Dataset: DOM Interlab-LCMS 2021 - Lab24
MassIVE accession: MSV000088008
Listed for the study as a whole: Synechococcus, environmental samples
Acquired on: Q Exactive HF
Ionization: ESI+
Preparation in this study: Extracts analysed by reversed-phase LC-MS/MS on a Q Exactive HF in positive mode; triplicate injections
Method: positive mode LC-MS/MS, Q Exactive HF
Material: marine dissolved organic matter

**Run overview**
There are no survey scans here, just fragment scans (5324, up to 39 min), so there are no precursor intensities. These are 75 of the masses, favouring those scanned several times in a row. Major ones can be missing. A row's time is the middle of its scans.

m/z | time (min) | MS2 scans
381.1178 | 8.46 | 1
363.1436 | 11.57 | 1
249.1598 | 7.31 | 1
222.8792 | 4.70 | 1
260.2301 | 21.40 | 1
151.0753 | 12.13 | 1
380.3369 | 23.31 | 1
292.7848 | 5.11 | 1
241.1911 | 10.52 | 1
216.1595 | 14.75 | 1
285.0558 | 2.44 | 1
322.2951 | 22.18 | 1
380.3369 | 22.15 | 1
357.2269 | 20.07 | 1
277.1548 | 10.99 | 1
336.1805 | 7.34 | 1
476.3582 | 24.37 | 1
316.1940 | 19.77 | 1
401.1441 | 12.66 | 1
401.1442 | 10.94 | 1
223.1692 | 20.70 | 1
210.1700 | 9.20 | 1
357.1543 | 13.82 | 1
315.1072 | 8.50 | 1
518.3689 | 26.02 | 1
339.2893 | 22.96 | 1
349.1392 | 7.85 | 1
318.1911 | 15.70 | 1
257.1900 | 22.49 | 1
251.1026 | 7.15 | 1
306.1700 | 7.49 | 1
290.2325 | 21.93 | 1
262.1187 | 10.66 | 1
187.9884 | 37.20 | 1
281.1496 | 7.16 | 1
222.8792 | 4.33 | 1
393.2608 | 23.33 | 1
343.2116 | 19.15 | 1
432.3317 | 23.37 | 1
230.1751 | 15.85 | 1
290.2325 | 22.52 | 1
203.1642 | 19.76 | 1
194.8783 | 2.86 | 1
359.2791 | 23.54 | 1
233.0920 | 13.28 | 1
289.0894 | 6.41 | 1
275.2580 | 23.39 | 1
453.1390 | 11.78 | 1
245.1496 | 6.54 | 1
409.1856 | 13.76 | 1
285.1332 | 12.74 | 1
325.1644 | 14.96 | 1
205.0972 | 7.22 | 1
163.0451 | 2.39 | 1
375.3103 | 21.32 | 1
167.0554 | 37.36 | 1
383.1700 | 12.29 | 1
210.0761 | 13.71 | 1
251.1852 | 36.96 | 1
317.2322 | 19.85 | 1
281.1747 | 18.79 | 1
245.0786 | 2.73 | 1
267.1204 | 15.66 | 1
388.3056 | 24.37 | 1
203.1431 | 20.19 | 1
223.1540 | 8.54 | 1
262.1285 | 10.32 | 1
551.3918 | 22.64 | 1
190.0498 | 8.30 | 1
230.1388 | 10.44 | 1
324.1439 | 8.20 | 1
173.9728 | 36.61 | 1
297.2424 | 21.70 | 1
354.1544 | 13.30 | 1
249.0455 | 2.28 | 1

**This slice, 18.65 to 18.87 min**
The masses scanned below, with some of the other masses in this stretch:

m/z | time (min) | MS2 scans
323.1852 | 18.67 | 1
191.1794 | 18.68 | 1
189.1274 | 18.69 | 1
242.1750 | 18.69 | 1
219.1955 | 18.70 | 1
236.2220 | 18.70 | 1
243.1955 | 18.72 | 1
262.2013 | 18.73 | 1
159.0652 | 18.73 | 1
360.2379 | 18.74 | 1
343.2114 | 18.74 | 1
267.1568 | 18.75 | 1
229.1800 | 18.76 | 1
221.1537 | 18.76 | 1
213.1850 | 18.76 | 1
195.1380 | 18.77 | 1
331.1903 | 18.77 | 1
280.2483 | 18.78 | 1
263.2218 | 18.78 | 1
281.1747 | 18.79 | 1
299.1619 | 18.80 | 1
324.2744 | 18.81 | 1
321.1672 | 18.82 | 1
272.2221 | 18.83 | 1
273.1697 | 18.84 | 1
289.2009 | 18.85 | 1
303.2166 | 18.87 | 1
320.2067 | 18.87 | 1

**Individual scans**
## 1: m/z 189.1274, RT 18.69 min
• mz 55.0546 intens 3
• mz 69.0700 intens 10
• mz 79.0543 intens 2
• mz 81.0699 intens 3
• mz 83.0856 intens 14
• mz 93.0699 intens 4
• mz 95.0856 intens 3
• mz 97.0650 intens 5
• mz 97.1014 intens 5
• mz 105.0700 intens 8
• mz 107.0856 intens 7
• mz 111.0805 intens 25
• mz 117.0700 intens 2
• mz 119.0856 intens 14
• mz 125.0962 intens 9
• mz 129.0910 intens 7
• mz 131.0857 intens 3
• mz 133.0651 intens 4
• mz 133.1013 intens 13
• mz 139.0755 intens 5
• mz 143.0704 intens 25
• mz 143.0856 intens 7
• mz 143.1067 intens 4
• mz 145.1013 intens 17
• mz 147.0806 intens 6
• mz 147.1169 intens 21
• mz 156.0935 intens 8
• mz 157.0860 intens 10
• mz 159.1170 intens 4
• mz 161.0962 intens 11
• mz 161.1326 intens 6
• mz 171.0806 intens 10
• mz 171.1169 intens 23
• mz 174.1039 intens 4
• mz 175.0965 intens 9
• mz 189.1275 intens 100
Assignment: Composition C13H17O+; not identified further.
Peak formulas, by exact mass: 189.1275 = C13H17O+ (precursor) | 174.1039 = C12H14O+• | 171.1169 = C13H15+ | 161.1326 = C12H17+ | 161.0962 = C11H13O+ | 159.1170 = C12H15+ | 156.0935 = C12H12+• | 147.1169 = C11H15+ | 147.0806 = C10H11O+ | 145.1013 = C11H13+ | 143.0856 = C11H11+ | 133.1013 = C10H13+ | 133.0651 = C9H9O+ | 131.0857 = C10H11+ | 125.0962 = C8H13O+ | 119.0856 = C9H11+ | 117.0700 = C9H9+ | 111.0805 = C7H11O+ | 107.0856 = C8H11+ | 105.0700 = C8H9+ | 97.1014 = C7H13+ | 97.0650 = C6H9O+ | 95.0856 = C7H11+ | 93.0699 = C7H9+ | 83.0856 = C6H11+ | 81.0699 = C6H9+ | 79.0543 = C6H7+ | 69.0700 = C5H9+ | 55.0546 = C4H7+

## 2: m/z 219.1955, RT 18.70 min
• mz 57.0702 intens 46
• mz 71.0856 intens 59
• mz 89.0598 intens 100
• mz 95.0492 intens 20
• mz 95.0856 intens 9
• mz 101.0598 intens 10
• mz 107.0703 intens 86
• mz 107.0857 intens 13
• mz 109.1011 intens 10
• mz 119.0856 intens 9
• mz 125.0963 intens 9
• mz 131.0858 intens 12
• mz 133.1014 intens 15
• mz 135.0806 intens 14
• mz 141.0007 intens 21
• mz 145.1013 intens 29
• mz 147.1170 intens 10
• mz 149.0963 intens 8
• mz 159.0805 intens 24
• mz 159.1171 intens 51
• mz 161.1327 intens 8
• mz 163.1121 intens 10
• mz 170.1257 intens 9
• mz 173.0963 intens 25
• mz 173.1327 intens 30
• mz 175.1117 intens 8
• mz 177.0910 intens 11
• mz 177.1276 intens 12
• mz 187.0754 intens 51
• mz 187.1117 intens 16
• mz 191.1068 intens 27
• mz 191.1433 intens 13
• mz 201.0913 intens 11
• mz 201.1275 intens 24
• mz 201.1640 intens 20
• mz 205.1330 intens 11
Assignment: Likely formula C12H26O3 ([M+H]+, ion C12H27O3+).

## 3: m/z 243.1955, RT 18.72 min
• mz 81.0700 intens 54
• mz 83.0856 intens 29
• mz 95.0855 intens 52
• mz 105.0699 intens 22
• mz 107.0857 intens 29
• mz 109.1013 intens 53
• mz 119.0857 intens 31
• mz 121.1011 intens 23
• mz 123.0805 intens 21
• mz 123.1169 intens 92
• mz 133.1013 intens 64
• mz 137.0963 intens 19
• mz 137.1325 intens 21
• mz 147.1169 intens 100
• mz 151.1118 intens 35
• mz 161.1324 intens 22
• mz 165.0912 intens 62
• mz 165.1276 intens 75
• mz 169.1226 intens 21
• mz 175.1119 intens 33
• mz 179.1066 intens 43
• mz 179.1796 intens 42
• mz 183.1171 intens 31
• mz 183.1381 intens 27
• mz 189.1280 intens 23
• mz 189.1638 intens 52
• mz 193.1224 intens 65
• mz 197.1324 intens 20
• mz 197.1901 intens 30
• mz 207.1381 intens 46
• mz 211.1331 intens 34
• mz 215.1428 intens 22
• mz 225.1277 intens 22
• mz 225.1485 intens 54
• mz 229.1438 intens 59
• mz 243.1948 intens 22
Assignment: Likely formula C14H26O3 ([M+H]+, ion C14H27O3+).
Peak formulas, by exact mass: 243.1948 = C14H27O3+ (precursor) | 197.1901 = C13H25O+ | 189.1638 = C14H21+ | 183.1381 = C11H19O2+ | 179.1796 = C13H23+ | 169.1226 = C10H17O2+ | 165.1276 = C11H17O+ | 161.1324 = C12H17+ | 147.1169 = C11H15+ | 137.1325 = C10H17+ | 133.1013 = C10H13+ | 123.1169 = C9H15+ | 123.0805 = C8H11O+ | 121.1011 = C9H13+ | 119.0857 = C9H11+ | 109.1013 = C8H13+ | 107.0857 = C8H11+ | 105.0699 = C8H9+ | 95.0855 = C7H11+ | 83.0856 = C6H11+ | 81.0700 = C6H9+

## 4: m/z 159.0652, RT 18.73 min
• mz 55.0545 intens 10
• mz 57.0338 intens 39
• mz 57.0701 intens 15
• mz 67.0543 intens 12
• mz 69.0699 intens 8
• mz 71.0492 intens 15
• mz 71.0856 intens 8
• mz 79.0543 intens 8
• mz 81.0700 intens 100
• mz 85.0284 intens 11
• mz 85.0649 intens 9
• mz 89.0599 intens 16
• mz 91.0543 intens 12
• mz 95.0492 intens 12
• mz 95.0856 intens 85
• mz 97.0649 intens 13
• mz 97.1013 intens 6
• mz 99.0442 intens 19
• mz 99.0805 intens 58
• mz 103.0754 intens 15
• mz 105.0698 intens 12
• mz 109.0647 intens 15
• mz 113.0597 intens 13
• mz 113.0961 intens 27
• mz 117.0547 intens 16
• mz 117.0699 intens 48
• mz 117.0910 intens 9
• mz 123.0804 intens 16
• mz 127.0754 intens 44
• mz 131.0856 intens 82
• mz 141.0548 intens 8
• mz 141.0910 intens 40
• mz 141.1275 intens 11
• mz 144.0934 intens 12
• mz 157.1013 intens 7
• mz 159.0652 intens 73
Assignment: Likely formula C7H10O4 ([M+H]+, ion C7H11O4+).

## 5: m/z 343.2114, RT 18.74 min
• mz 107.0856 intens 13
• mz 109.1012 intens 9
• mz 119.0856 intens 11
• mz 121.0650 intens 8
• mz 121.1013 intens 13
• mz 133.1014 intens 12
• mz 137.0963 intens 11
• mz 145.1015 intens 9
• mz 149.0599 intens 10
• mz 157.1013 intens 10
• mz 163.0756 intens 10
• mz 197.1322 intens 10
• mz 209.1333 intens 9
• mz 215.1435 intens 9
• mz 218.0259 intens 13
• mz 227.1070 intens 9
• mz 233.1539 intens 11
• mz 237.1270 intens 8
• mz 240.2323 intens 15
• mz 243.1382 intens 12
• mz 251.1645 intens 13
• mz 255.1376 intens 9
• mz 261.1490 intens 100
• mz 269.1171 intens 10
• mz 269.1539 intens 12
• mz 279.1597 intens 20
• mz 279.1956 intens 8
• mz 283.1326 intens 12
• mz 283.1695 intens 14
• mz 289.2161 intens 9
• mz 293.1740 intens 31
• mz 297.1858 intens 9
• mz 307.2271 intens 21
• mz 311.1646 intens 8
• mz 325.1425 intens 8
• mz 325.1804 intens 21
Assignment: Likely formula C18H30O6 ([M+H]+, ion C18H31O6+).
Peak formulas, by exact mass: 293.1740 = C17H25O4+ | 279.1956 = C17H27O3+ | 279.1597 = C16H23O4+ | 261.1490 = C16H21O3+ | 255.1376 = C17H19O2+ | 251.1645 = C15H23O3+ | 243.1382 = C16H19O2+ | 233.1539 = C15H21O2+ | 227.1070 = C15H15O2+ | 215.1435 = C15H19O+ | 209.1333 = C16H17+ | 197.1322 = C15H17+ | 163.0756 = C10H11O2+ | 157.1013 = C12H13+ | 149.0599 = C9H9O2+ | 145.1015 = C11H13+ | 137.0963 = C9H13O+ | 133.1014 = C10H13+ | 121.1013 = C9H13+ | 121.0650 = C8H9O+ | 119.0856 = C9H11+ | 109.1012 = C8H13+ | 107.0856 = C8H11+

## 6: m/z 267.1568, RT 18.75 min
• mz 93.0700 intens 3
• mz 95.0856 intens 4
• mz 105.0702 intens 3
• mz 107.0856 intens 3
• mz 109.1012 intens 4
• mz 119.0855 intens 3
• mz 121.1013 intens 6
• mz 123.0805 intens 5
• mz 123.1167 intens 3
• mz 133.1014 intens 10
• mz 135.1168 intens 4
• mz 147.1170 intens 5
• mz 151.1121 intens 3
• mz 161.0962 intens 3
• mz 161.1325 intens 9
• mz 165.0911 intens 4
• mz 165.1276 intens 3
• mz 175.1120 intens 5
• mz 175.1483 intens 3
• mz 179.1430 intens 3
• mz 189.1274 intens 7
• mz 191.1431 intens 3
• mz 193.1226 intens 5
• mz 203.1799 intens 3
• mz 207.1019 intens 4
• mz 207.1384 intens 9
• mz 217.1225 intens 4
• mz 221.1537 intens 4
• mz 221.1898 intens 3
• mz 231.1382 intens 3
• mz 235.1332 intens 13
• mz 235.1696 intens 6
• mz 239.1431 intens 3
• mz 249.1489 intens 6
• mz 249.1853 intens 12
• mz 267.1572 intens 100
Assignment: Likely formula C13H24O4 ([M+Na]+, ion C13H24NaO4+). Another ion of the same compound would help confirm this.
Peak formulas, by exact mass: 267.1572 = C13H24NaO4+ (precursor) | 207.1384 = C13H19O2+ | 193.1226 = C12H17O2+ | 191.1431 = C13H19O+ | 189.1274 = C13H17O+ | 179.1430 = C12H19O+ | 175.1483 = C13H19+ | 175.1120 = C12H15O+ | 165.1276 = C11H17O+ | 165.0911 = C10H13O2+ | 161.1325 = C12H17+ | 161.0962 = C11H13O+ | 151.1121 = C10H15O+ | 147.1170 = C11H15+ | 135.1168 = C10H15+ | 133.1014 = C10H13+ | 123.1167 = C9H15+ | 123.0805 = C8H11O+ | 121.1013 = C9H13+ | 119.0855 = C9H11+ | 109.1012 = C8H13+ | 107.0856 = C8H11+ | 105.0702 = C8H9+ | 95.0856 = C7H11+ | 93.0700 = C7H9+

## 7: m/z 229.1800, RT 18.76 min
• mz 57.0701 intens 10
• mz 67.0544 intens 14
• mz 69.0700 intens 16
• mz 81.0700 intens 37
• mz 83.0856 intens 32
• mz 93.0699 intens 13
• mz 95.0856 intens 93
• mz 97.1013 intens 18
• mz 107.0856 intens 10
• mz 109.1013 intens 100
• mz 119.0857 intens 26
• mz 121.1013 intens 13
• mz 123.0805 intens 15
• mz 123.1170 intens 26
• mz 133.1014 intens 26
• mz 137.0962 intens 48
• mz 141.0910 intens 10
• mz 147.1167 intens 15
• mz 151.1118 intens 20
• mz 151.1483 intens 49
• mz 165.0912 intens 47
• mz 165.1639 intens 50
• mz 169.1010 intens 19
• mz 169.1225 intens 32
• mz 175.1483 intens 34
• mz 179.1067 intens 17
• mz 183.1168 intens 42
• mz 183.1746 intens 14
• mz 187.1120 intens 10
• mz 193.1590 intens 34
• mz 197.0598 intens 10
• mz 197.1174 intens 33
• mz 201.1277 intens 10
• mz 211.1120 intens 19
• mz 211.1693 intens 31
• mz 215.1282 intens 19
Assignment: Likely formula C13H24O3 ([M+H]+, ion C13H25O3+).
Peak formulas, by exact mass: 211.1693 = C13H23O2+ | 193.1590 = C13H21O+ | 183.1746 = C12H23O+ | 175.1483 = C13H19+ | 169.1225 = C10H17O2+ | 165.1639 = C12H21+ | 151.1483 = C11H19+ | 151.1118 = C10H15O+ | 147.1167 = C11H15+ | 141.0910 = C8H13O2+ | 133.1014 = C10H13+ | 123.1170 = C9H15+ | 123.0805 = C8H11O+ | 121.1013 = C9H13+ | 119.0857 = C9H11+ | 109.1013 = C8H13+ | 107.0856 = C8H11+ | 97.1013 = C7H13+ | 95.0856 = C7H11+ | 93.0699 = C7H9+ | 83.0856 = C6H11+ | 81.0700 = C6H9+ | 69.0700 = C5H9+ | 67.0544 = C5H7+ | 57.0701 = C4H9+

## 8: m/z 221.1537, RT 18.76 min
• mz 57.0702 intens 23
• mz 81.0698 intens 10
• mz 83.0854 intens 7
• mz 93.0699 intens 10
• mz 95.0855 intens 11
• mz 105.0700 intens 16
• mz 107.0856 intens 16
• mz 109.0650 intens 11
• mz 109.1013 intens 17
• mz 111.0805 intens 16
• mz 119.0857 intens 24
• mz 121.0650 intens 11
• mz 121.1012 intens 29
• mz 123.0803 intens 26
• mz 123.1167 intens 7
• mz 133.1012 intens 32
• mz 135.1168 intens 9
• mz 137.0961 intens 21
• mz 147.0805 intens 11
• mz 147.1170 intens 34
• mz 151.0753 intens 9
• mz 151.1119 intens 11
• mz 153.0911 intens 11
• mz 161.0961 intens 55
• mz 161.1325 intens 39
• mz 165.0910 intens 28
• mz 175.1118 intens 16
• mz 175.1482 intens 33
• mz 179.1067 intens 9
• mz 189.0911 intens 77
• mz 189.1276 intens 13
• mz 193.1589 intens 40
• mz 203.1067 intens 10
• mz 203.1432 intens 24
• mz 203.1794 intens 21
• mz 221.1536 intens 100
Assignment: Composition C14H21O2+; not identified further.
Peak formulas, by exact mass: 221.1536 = C14H21O2+ (precursor) | 203.1432 = C14H19O+ | 193.1589 = C13H21O+ | 189.1276 = C13H17O+ | 179.1067 = C11H15O2+ | 175.1482 = C13H19+ | 175.1118 = C12H15O+ | 165.0910 = C10H13O2+ | 161.1325 = C12H17+ | 161.0961 = C11H13O+ | 153.0911 = C9H13O2+ | 151.1119 = C10H15O+ | 151.0753 = C9H11O2+ | 147.1170 = C11H15+ | 147.0805 = C10H11O+ | 137.0961 = C9H13O+ | 135.1168 = C10H15+ | 133.1012 = C10H13+ | 123.1167 = C9H15+ | 123.0803 = C8H11O+ | 121.1012 = C9H13+ | 121.0650 = C8H9O+ | 119.0857 = C9H11+ | 111.0805 = C7H11O+ | 109.1013 = C8H13+ | 109.0650 = C7H9O+ | 107.0856 = C8H11+ | 105.0700 = C8H9+ | 95.0855 = C7H11+ | 93.0699 = C7H9+ | 83.0854 = C6H11+ | 81.0698 = C6H9+ | 57.0702 = C4H9+

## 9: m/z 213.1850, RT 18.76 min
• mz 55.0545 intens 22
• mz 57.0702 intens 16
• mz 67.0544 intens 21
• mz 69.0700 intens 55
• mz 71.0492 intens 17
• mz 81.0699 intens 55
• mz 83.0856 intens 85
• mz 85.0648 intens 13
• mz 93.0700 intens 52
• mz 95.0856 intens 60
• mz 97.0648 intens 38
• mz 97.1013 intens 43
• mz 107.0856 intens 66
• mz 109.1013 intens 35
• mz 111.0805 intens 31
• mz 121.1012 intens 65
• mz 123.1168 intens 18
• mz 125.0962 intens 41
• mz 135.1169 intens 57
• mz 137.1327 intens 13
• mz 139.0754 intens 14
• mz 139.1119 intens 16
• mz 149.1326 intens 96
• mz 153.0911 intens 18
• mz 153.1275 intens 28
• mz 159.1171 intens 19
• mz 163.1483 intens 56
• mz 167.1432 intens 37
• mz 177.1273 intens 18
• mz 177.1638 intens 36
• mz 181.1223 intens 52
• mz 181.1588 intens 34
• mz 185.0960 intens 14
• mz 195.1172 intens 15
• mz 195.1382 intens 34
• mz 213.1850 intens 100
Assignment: Composition C13H25O2+; not identified further.
Peak formulas, by exact mass: 213.1850 = C13H25O2+ (precursor) | 181.1588 = C12H21O+ | 177.1638 = C13H21+ | 167.1432 = C11H19O+ | 163.1483 = C12H19+ | 153.1275 = C10H17O+ | 149.1326 = C11H17+ | 139.1119 = C9H15O+ | 137.1327 = C10H17+ | 135.1169 = C10H15+ | 125.0962 = C8H13O+ | 123.1168 = C9H15+ | 111.0805 = C7H11O+ | 109.1013 = C8H13+ | 107.0856 = C8H11+ | 97.1013 = C7H13+ | 97.0648 = C6H9O+ | 95.0856 = C7H11+ | 93.0700 = C7H9+ | 85.0648 = C5H9O+ | 83.0856 = C6H11+ | 81.0699 = C6H9+ | 71.0492 = C4H7O+ | 69.0700 = C5H9+ | 67.0544 = C5H7+ | 57.0702 = C4H9+ | 55.0545 = C4H7+

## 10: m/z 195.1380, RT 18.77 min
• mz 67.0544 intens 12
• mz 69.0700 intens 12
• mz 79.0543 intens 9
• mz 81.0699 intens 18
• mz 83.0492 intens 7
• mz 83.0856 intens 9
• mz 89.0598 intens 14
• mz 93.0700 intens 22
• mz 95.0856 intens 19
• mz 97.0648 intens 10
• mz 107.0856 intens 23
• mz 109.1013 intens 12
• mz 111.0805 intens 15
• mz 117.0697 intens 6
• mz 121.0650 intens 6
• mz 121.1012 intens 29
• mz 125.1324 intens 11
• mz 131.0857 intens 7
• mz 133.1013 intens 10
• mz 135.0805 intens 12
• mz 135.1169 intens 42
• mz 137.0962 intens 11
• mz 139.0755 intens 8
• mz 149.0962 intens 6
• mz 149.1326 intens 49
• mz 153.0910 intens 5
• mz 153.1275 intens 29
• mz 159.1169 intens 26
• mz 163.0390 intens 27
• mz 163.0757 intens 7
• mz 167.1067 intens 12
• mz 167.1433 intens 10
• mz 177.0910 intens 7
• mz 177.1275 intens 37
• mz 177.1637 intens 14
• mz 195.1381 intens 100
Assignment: Likely formula C12H18O2 ([M+H]+, ion C12H19O2+).
Peak formulas, by exact mass: 195.1381 = C12H19O2+ (precursor) | 177.1275 = C12H17O+ | 167.1433 = C11H19O+ | 167.1067 = C10H15O2+ | 159.1169 = C12H15+ | 153.1275 = C10H17O+ | 153.0910 = C9H13O2+ | 149.1326 = C11H17+ | 149.0962 = C10H13O+ | 139.0755 = C8H11O2+ | 137.0962 = C9H13O+ | 135.1169 = C10H15+ | 135.0805 = C9H11O+ | 133.1013 = C10H13+ | 131.0857 = C10H11+ | 125.1324 = C9H17+ | 121.1012 = C9H13+ | 121.0650 = C8H9O+ | 117.0697 = C9H9+ | 111.0805 = C7H11O+ | 109.1013 = C8H13+ | 107.0856 = C8H11+ | 97.0648 = C6H9O+ | 95.0856 = C7H11+ | 93.0700 = C7H9+ | 83.0856 = C6H11+ | 83.0492 = C5H7O+ | 81.0699 = C6H9+ | 79.0543 = C6H7+ | 69.0700 = C5H9+ | 67.0544 = C5H7+

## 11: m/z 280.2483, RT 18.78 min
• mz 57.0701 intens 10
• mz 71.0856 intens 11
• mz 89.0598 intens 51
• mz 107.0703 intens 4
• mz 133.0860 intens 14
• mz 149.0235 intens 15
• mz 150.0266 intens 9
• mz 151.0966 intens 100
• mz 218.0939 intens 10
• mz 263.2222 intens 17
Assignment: Tentatively 2-[2-(2-octoxyethoxy)ethoxy]ethanol, CCCCCCCCOCCOCCOCCO (C14H30O4, [M+NH4]+). Class: Organooxygen compounds.
Peak formulas, by exact mass: 263.2222 = C14H31O4+ | 151.0966 = C6H15O4+ | 107.0703 = C4H11O3+ | 71.0856 = C5H11+ | 57.0701 = C4H9+
Possible structures for C14H30O4 [M+NH4]+ (probability): 2-[2-(2-octoxyethoxy)ethoxy]ethanol, CCCCCCCCOCCOCCOCCO 56% | 2-[2-[2-(2-ethylhexoxy)ethoxy]ethoxy]ethanol, CCCCC(CC)COCCOCCOCCO 3% | something else 41%

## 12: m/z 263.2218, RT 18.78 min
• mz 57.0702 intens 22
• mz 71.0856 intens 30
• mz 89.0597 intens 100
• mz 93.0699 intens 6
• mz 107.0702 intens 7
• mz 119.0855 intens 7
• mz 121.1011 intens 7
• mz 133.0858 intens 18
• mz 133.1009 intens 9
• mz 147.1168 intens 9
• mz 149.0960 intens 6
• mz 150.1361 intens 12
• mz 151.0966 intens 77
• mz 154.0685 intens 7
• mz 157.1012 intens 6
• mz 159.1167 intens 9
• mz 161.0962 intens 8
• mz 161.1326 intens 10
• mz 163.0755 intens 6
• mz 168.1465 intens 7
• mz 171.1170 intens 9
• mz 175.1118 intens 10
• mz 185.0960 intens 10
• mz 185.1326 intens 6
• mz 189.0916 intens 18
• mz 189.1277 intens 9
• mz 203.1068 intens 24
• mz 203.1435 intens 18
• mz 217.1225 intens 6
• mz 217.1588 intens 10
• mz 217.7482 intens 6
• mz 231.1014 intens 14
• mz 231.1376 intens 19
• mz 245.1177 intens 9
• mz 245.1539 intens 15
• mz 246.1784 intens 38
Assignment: Appears at about the same time as scan 11, and together they fit one molecule, C14H30O4, as [M+NH4]+ there and [M+H]+ here. [M+H]+ of C14H30O4; a weak lead is 2-[2-(2-octoxyethoxy)ethoxy]ethanol, CCCCCCCCOCCOCCOCCO or something close to it.
Peak formulas, by exact mass: 161.1326 = C12H17+ | 151.0966 = C6H15O4+ | 147.1168 = C11H15+ | 133.1009 = C10H13+ | 121.1011 = C9H13+ | 119.0855 = C9H11+ | 107.0702 = C4H11O3+ | 93.0699 = C7H9+ | 71.0856 = C5H11+ | 57.0702 = C4H9+
Possible structures for C14H30O4 [M+H]+ (probability): 2-[2-(2-octoxyethoxy)ethoxy]ethanol, CCCCCCCCOCCOCCOCCO 37% | something else 63%

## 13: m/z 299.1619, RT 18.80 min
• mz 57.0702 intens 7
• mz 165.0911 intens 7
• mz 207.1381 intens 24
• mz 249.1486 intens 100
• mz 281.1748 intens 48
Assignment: Composition C12H28O6P+; not identified further. This scan alone may not settle the call.

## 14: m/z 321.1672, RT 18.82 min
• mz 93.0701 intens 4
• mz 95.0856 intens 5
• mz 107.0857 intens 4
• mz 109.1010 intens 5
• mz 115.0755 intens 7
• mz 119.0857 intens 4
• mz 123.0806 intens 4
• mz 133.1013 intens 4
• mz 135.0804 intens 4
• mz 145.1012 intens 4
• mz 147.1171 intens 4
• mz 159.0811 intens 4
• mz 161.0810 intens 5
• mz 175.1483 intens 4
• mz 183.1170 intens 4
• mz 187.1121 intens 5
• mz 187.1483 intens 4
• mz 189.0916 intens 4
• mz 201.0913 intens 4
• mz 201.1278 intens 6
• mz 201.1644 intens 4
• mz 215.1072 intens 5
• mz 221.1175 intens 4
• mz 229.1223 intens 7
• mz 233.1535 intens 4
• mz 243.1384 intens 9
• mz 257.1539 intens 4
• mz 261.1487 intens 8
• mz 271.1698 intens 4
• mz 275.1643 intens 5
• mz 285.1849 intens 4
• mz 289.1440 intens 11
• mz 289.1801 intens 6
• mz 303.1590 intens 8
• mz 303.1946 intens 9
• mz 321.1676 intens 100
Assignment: Composition C16H26NaO5+; not identified further. Another ion of the same compound would help confirm this.
Peak formulas, by exact mass: 321.1676 = C16H26NaO5+ (precursor) | 261.1487 = C16H21O3+ | 243.1384 = C16H19O2+ | 233.1535 = C15H21O2+ | 229.1223 = C15H17O2+ | 221.1175 = C13H17O3+ | 215.1072 = C14H15O2+ | 201.1644 = C15H21+ | 201.1278 = C14H17O+ | 201.0913 = C13H13O2+ | 187.1483 = C14H19+ | 187.1121 = C13H15O+ | 183.1170 = C14H15+ | 175.1483 = C13H19+ | 161.0810 = C7H13O4+ | 159.0811 = C11H11O+ | 147.1171 = C11H15+ | 145.1012 = C11H13+ | 135.0804 = C9H11O+ | 133.1013 = C10H13+ | 123.0806 = C8H11O+ | 119.0857 = C9H11+ | 115.0755 = C6H11O2+ | 109.1010 = C8H13+ | 107.0857 = C8H11+ | 95.0856 = C7H11+ | 93.0701 = C7H9+

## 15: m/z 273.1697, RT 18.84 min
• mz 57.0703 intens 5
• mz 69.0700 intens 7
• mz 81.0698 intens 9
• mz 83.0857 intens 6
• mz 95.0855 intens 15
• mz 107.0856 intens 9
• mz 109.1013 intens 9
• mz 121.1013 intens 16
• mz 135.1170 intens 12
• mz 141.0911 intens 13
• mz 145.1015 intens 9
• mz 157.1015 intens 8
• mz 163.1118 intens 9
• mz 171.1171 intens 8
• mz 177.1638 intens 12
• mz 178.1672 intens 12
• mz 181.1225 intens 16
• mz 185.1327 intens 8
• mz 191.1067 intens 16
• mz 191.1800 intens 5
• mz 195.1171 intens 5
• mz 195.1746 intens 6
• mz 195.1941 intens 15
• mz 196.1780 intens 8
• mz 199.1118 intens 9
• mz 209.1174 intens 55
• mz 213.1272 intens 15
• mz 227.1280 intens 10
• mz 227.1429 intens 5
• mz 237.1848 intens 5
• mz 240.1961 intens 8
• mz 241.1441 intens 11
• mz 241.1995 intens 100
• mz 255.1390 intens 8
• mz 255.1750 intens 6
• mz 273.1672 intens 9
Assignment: Likely formula C14H24O5 ([M+H]+, ion C14H25O5+).
Peak formulas, by exact mass: 273.1672 = C14H25O5+ (precursor) | 241.1441 = C13H21O4+ | 227.1280 = C12H19O4+ | 209.1174 = C12H17O3+ | 195.1746 = C13H23O+ | 191.1067 = C12H15O2+ | 181.1225 = C11H17O2+ | 177.1638 = C13H21+ | 171.1171 = C13H15+ | 163.1118 = C11H15O+ | 157.1015 = C12H13+ | 145.1015 = C11H13+ | 141.0911 = C8H13O2+ | 135.1170 = C10H15+ | 121.1013 = C9H13+ | 109.1013 = C8H13+ | 107.0856 = C8H11+ | 95.0855 = C7H11+ | 83.0857 = C6H11+ | 81.0698 = C6H9+ | 69.0700 = C5H9+ | 57.0703 = C4H9+

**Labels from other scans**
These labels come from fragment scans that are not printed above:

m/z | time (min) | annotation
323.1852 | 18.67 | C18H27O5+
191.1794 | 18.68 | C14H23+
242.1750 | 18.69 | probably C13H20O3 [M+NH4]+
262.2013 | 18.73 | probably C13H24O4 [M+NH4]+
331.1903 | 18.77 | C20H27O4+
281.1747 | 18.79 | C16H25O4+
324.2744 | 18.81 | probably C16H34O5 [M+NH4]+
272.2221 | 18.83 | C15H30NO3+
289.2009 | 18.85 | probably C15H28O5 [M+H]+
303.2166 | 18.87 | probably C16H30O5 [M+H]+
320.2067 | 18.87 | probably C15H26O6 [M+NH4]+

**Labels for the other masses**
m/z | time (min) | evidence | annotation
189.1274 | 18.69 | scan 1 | C13H17O+
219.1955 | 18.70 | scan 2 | probably C12H26O3 [M+H]+
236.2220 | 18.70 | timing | probably [M+NH4]+ of the molecule that gives 219.1955 (C12H26O3)
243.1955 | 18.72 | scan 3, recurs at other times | probably C14H26O3 [M+H]+ (perhaps background, or a peak's tail)
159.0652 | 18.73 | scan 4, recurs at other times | probably C7H10O4 [M+H]+ (perhaps background, or a peak's tail)
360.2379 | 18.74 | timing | probably [M+NH4]+ of the molecule that gives 343.2114 (C18H30O6)
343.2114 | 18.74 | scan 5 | probably C18H30O6 [M+H]+
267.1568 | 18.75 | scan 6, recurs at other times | probably C13H24O4 [M+Na]+ (perhaps background, or a peak's tail)
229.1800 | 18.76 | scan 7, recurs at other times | probably C13H24O3 [M+H]+ (perhaps background, or a peak's tail)
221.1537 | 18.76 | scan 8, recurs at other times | C14H21O2+ (perhaps background, or a peak's tail)
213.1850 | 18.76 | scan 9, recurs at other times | C13H25O2+ (perhaps background, or a peak's tail)
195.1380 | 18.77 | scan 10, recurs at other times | probably C12H18O2 [M+H]+ (perhaps background, or a peak's tail)
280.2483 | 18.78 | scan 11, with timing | probably [M+NH4]+ of the molecule that gives 263.2218 (tentatively 2-[2-(2-octoxyethoxy)ethoxy]ethanol or an isomer), usually a lab contaminant
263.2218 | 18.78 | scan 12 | tentatively 2-[2-(2-octoxyethoxy)ethoxy]ethanol or an isomer, C14H30O4 [M+H]+, usually a lab contaminant
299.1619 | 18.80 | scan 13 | probably C12H28O6P+
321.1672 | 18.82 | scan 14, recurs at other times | probably C16H26NaO5+ (perhaps background, or a peak's tail)
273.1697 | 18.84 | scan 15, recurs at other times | probably C14H24O5 [M+H]+ (perhaps background, or a peak's tail)

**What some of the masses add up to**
- At 18.70 min, 2 masses probably come from one molecule, C12H26O3: 219.1955 [M+H]+ and 236.2220 [M+NH4]+.
- At 18.74 min, 2 masses probably come from one molecule, C18H30O6: 343.2114 [M+H]+ and 360.2379 [M+NH4]+.
- At 18.78 min, 2 masses probably come from one molecule, tentatively 2-[2-(2-octoxyethoxy)ethoxy]ethanol or an isomer (C14H30O4), usually a lab contaminant: 263.2218 [M+H]+ and 280.2483 [M+NH4]+.